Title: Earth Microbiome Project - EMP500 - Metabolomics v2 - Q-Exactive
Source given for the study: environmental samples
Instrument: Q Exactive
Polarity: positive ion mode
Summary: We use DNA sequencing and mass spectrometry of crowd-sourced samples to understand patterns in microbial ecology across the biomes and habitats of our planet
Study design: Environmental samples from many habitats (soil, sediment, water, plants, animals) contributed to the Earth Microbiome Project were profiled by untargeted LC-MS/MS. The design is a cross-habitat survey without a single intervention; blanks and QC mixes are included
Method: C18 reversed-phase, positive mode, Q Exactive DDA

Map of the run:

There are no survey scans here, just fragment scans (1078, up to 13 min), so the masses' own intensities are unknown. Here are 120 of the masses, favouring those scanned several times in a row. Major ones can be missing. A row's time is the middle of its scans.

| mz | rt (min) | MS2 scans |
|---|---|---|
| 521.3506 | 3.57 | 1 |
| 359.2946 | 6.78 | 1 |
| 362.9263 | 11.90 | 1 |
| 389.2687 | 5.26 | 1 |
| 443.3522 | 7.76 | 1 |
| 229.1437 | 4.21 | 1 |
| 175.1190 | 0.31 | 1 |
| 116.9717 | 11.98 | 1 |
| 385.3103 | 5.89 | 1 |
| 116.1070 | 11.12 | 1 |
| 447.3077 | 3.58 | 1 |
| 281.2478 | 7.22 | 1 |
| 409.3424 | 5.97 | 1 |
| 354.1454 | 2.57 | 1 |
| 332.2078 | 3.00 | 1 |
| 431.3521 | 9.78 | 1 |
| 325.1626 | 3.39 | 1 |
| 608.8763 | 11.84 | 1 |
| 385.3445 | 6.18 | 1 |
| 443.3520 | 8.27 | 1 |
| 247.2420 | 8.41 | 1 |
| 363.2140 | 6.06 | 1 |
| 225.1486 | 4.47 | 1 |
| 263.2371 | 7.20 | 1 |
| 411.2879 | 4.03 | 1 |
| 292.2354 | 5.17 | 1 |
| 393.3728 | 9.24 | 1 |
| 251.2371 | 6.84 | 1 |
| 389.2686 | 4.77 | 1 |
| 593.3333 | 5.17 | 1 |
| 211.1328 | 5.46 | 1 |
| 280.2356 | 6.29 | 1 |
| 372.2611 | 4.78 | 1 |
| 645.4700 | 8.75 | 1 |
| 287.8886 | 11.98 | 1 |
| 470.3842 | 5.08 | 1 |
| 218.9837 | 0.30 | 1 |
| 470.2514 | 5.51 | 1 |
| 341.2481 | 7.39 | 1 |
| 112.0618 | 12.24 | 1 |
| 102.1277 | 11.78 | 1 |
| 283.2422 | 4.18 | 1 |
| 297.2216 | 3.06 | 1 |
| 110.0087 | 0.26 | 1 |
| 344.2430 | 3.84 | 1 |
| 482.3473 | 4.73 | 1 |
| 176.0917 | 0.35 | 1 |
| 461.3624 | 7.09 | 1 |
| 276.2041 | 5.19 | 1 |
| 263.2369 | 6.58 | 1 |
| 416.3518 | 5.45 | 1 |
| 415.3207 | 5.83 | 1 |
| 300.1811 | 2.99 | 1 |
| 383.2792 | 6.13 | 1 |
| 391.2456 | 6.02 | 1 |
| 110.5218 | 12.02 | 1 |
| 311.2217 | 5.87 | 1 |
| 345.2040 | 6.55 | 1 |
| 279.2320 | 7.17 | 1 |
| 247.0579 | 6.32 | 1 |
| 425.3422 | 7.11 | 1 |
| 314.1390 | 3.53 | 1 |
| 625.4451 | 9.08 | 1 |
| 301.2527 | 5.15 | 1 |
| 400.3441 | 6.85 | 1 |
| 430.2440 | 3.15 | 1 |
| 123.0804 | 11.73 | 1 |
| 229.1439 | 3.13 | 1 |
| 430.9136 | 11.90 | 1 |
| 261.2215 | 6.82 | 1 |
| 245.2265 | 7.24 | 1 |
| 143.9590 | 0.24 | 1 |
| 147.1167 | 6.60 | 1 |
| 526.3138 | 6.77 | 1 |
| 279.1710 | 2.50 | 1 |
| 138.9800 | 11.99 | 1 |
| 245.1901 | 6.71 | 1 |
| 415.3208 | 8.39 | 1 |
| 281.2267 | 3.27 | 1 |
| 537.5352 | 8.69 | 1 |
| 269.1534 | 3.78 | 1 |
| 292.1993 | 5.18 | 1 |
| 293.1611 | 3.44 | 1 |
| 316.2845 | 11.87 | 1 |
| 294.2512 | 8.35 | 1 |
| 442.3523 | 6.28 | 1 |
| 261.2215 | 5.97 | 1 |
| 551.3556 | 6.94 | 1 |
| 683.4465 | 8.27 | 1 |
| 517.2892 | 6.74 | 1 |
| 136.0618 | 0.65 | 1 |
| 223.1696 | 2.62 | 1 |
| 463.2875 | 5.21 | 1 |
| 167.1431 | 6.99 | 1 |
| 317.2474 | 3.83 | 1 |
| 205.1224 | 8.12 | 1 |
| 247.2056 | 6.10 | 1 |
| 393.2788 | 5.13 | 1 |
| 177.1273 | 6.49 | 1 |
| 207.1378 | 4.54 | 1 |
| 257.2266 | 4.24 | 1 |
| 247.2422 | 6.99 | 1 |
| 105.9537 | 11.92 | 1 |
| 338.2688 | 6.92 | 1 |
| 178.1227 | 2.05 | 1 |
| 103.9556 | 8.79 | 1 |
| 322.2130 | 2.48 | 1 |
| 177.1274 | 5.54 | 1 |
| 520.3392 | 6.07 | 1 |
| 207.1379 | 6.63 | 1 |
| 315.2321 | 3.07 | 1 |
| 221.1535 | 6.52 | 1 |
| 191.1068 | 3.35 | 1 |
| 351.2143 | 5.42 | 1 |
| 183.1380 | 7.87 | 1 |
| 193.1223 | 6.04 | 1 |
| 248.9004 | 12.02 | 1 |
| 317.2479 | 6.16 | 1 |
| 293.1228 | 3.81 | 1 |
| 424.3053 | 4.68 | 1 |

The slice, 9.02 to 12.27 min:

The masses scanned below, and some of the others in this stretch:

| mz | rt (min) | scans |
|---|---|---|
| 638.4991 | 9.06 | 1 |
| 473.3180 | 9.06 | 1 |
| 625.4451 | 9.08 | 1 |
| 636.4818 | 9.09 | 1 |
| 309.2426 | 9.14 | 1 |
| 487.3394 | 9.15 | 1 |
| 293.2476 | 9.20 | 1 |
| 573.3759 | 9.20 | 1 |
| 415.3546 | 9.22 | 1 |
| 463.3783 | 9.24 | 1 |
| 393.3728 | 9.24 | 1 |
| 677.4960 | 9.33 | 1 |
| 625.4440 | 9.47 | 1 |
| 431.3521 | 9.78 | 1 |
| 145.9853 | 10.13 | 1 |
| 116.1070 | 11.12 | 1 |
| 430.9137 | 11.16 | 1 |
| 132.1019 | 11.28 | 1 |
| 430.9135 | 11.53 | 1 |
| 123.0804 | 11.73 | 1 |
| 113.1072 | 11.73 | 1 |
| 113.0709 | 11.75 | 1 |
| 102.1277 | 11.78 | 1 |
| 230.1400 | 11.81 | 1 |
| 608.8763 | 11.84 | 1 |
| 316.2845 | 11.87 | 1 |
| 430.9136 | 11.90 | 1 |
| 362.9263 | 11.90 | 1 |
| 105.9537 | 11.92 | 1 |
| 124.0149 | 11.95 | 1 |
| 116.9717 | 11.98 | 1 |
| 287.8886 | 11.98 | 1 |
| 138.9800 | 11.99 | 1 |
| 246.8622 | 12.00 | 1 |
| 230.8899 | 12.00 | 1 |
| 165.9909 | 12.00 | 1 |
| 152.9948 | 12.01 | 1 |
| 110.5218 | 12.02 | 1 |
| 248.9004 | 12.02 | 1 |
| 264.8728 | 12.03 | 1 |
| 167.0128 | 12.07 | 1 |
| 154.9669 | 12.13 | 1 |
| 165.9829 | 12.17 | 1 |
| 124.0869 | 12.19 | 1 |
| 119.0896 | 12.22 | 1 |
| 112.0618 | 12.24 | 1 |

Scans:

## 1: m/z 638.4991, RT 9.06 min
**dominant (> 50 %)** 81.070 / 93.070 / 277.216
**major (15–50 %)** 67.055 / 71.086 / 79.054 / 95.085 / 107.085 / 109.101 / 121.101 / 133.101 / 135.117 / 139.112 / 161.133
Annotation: Tentative composition C37H68NO7+. Estimated probability 0.79.
Peak formulas, by exact mass:
- 67.055 C5H7+
- 71.086 C5H11+
- 79.054 C6H7+
- 81.070 C6H9+
- 93.070 C7H9+
- 95.085 C7H11+
- 107.085 C8H11+
- 109.101 C8H13+
- 139.112 C9H15O+
- 161.133 C12H17+
- 277.216 C18H29O2+

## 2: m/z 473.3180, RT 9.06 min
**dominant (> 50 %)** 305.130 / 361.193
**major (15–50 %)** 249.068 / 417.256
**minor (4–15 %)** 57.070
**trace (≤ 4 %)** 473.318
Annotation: Ion C29H46O3P+, likely [M+H]+ of C29H45O3P; structure open. Estimated probability 0.92.
Ranked candidates for C29H45O3P [M+H]+:
- CC(C)(C)c1ccc(OP(C)(=O)Oc2ccc(C(C)(C)C)cc2C(C)(C)C)c(C(C)(C)C)c1, p=0.25
- bis(2,4-ditert-butylphenyl) methyl phosphite, COP(Oc1ccc(C(C)(C)C)cc1C(C)(C)C)Oc1ccc(C(C)(C)C)cc1C(C)(C)C, p=0.14
- Cc1cc(C(C)(C)C)c(OP(O)Oc2ccc(C(C)(C)C)cc2C(C)(C)C)c(C(C)(C)C)c1, p=0.11
- other, p=0.50
Peak formulas, by exact mass:
- 57.070 C4H9+
- 249.068 C13H14O3P+
- 305.130 C17H22O3P+ (C12H24 lost)
- 361.193 C21H30O3P+ (C8H16 lost)
- 417.256 C25H38O3P+ (C4H8 lost)
- 473.318 precursor

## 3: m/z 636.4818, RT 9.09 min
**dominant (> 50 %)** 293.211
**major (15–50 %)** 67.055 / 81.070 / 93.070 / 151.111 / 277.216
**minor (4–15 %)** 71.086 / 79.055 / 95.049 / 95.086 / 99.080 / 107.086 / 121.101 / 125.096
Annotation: Fragments with one fitting formula: 151.111 C10H15O+, 125.096 C8H13O+, 107.086 C8H11+, 99.080 C6H11O+, 95.086 C7H11+, 95.049 C6H7O+, 93.070 C7H9+, 81.070 C6H9+, 79.055 C6H7+, 71.086 C5H11+, 67.055 C5H7+. Tentative formulas, best first: C37H66NO7+, score 0.28.

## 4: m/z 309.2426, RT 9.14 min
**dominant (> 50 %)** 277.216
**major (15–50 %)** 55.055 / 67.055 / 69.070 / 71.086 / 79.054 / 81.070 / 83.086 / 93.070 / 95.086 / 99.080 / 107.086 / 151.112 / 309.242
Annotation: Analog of FA 18:3;O; mass difference +14.0157, +CH2. Likely C19H32O3, observed as [M+H]+. Reads as one more CH2 (methylated form or homolog). The scaffold is a hypothesis.
Peak formulas, by exact mass:
- 55.055 C4H7+
- 67.055 C5H7+
- 69.070 C5H9+
- 71.086 C5H11+
- 79.054 C6H7+
- 81.070 C6H9+
- 83.086 C6H11+
- 93.070 C7H9+
- 95.086 C7H11+
- 99.080 C6H11O+
- 107.086 C8H11+
- 151.112 C10H15O+ (C9H18O2 lost)
- 277.216 C18H29O2+ (CH4O lost)
- 309.242 precursor

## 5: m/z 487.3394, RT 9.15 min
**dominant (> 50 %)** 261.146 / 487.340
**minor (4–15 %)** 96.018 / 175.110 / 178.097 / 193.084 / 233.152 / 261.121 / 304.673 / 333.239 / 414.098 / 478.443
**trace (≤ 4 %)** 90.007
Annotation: Tentative composition C28H48NaO5+. This ion alone may not settle the call. Estimated probability 0.63.
Peak formulas, by exact mass:
- 175.110 C10H16NaO+
- 193.084 C9H14NaO3+
- 233.152 C13H22NaO2+
- 261.146 C14H22NaO3+
- 487.340 precursor

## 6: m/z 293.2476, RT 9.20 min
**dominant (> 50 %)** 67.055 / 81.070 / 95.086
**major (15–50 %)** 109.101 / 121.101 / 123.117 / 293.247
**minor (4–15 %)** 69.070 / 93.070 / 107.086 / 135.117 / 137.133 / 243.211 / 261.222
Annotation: A weak lead: FA 18:3 methyl ester, C19H32O2, [M+H]+. Estimated probability 0.59.
Peak formulas, by exact mass:
- 67.055 C5H7+
- 69.070 C5H9+
- 81.070 C6H9+
- 93.070 C7H9+
- 95.086 C7H11+ (C12H22O2 lost)
- 107.086 C8H11+ (C11H22O2 lost)
- 109.101 C8H13+ (C11H20O2 lost)
- 123.117 C9H15+ (C10H18O2 lost)
- 137.133 C10H17+ (C9H16O2 lost)
- 243.211 C18H27+
- 261.222 C18H29O+ (CH4O lost)
- 293.247 precursor

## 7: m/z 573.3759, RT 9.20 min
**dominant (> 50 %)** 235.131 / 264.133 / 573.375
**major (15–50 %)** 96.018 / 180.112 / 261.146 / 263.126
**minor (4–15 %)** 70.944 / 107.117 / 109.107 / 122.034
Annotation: Tentative composition C38H51O4+. The selected precursor is its M+2 isotope peak.

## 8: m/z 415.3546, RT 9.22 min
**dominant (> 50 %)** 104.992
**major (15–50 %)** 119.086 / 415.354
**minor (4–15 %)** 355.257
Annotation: The ion is C26H48NaO2+. This ion alone may not settle the call.

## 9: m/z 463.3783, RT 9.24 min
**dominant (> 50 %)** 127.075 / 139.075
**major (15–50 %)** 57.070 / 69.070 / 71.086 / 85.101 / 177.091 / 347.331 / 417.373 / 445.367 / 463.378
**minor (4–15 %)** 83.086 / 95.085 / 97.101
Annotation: The ion is C29H51O4+. Estimated probability 0.98.
Peak formulas, by exact mass:
- 57.070 C4H9+
- 69.070 C5H9+
- 71.086 C5H11+
- 83.086 C6H11+
- 85.101 C6H13+
- 95.085 C7H11+
- 97.101 C7H13+
- 127.075 C7H11O2+
- 139.075 C8H11O2+
- 177.091 C11H13O2+
- 347.331 C24H43O+ (C5H8O3 lost)
- 417.373 C28H49O2+ (CH2O2 lost)
- 445.367 C29H49O3+ (H2O lost)
- 463.378 precursor

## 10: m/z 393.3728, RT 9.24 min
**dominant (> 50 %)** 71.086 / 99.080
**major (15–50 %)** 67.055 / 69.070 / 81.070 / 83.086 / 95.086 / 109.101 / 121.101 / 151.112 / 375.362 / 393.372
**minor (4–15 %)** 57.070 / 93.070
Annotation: Likely the lipid FA 26:2 (C26H48O2, [M+H]+). Estimated probability 0.75.
Peak formulas, by exact mass:
- 57.070 C4H9+
- 67.055 C5H7+
- 69.070 C5H9+
- 71.086 C5H11+
- 81.070 C6H9+
- 83.086 C6H11+
- 93.070 C7H9+
- 95.086 C7H11+
- 99.080 C6H11O+
- 109.101 C8H13+
- 151.112 C10H15O+
- 375.362 C26H47O+ (H2O lost)
- 393.372 precursor

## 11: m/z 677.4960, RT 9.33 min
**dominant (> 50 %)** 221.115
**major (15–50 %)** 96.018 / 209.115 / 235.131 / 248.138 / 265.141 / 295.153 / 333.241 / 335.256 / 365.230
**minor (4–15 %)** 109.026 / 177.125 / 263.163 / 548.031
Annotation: Tentative composition C38H70NaO8+. This ion alone may not settle the call. Estimated probability 0.73.
Peak formulas, by exact mass:
- 109.026 C4H6NaO2+
- 177.125 C10H18NaO+
- 209.115 C10H18NaO3+
- 221.115 C11H18NaO3+
- 235.131 C12H20NaO3+
- 263.163 C14H24NaO3+
- 265.141 C13H22NaO4+
- 295.153 C14H24NaO5+
- 335.256 C19H36NaO3+
- 365.230 C19H34NaO5+

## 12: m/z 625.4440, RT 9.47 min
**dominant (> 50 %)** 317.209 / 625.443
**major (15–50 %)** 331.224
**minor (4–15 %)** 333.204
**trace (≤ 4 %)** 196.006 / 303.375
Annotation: Tentative formulas, best first: C37H62NaO6+, score 0.21.

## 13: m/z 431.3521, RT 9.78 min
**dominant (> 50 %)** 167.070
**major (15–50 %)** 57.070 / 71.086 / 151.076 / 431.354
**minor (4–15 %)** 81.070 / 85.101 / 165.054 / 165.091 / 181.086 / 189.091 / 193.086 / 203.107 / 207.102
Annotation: The ion is C28H47O3+. Estimated probability 0.99.
Peak formulas, by exact mass:
- 57.070 C4H9+
- 71.086 C5H11+
- 81.070 C6H9+
- 85.101 C6H13+
- 151.076 C9H11O2+
- 165.054 C9H9O3+
- 165.091 C10H13O2+
- 167.070 C9H11O3+
- 181.086 C10H13O3+
- 189.091 C12H13O2+
- 193.086 C11H13O3+
- 203.107 C13H15O2+
- 207.102 C12H15O3+
- 431.354 precursor

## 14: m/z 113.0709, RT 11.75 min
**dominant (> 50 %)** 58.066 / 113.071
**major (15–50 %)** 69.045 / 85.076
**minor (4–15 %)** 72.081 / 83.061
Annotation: The ion is C5H9N2O+. Estimated probability 1.00.
Peak formulas, by exact mass:
- 58.066 C3H8N+ (C2HNO lost)
- 69.045 C3H5N2+ (C2H4O lost)
- 83.061 C4H7N2+ (CH2O lost)
- 85.076 C4H9N2+ (CO lost)
- 113.071 precursor

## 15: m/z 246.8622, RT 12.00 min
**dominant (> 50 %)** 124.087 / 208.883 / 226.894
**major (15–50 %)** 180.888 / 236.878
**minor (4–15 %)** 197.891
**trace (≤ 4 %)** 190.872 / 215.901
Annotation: Reads as inorganic or metal-containing ion. Estimated probability 0.80.

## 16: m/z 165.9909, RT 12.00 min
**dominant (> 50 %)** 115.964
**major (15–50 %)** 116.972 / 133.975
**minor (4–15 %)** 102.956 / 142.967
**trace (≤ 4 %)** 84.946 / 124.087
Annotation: Reads as inorganic or metal-containing ion. Estimated probability 0.80.

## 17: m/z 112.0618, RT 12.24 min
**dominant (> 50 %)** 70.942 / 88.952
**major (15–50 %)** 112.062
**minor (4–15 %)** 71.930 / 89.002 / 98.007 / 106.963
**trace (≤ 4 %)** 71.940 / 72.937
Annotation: Tentative composition C3H6N5+. Some main peaks are unassigned, so the spectrum may be mixed.

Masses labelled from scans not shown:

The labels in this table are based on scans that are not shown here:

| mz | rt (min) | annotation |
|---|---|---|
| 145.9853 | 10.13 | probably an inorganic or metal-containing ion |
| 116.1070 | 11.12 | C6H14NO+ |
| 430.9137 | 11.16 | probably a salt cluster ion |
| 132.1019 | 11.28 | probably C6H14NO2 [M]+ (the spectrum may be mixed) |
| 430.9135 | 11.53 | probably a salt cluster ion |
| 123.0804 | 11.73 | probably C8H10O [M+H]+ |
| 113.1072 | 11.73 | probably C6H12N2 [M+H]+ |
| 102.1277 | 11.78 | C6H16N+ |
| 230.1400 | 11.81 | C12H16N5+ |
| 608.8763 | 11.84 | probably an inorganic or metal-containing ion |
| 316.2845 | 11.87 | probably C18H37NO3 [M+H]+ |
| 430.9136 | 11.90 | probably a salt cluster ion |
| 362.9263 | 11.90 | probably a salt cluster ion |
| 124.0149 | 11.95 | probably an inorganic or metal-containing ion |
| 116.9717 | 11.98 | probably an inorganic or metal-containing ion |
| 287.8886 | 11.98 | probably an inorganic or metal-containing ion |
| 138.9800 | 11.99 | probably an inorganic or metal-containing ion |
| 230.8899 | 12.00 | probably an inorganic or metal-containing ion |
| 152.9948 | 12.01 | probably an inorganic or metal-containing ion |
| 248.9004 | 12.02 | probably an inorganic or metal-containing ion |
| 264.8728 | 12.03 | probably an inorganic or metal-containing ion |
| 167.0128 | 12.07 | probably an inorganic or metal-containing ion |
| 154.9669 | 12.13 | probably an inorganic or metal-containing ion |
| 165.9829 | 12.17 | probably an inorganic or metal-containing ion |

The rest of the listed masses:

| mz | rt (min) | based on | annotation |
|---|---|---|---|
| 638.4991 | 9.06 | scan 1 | tentatively C37H68NO7+ |
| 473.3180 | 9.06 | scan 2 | probably C29H45O3P [M+H]+ |
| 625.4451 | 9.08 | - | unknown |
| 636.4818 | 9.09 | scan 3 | unknown |
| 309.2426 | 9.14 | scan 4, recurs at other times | probably C19H32O3 [M+H]+ (perhaps background, or a peak's tail) |
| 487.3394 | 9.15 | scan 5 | tentatively C28H48NaO5+ |
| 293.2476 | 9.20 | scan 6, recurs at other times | tentatively FA 18:3 methyl ester, C19H32O2 [M+H]+ (perhaps background, or a peak's tail) |
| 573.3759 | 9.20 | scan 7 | perhaps an isotope peak of C38H51O4+ |
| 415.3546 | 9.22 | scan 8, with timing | probably [M+Na]+ of the molecule that gives 393.3728 (likely FA 26:2) |
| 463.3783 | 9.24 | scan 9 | C29H51O4+ |
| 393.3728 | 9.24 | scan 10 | likely FA 26:2, C26H48O2 [M+H]+ |
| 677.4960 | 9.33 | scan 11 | tentatively C38H70NaO8+ |
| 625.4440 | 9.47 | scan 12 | unknown |
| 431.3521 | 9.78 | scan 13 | C28H47O3+ |
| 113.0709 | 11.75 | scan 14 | C5H9N2O+ |
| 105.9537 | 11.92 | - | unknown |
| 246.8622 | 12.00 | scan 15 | probably an inorganic or metal-containing ion |
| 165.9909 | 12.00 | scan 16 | probably an inorganic or metal-containing ion |
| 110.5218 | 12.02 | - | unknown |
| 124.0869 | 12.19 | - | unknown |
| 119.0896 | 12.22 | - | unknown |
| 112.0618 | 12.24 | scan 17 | tentatively C3H6N5+ (the spectrum may be mixed) |

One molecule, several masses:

- At 9.24 min, 2 masses probably come from one molecule, likely FA 26:2 (C26H48O2): 393.3728 [M+H]+ and 415.3546 [M+Na]+.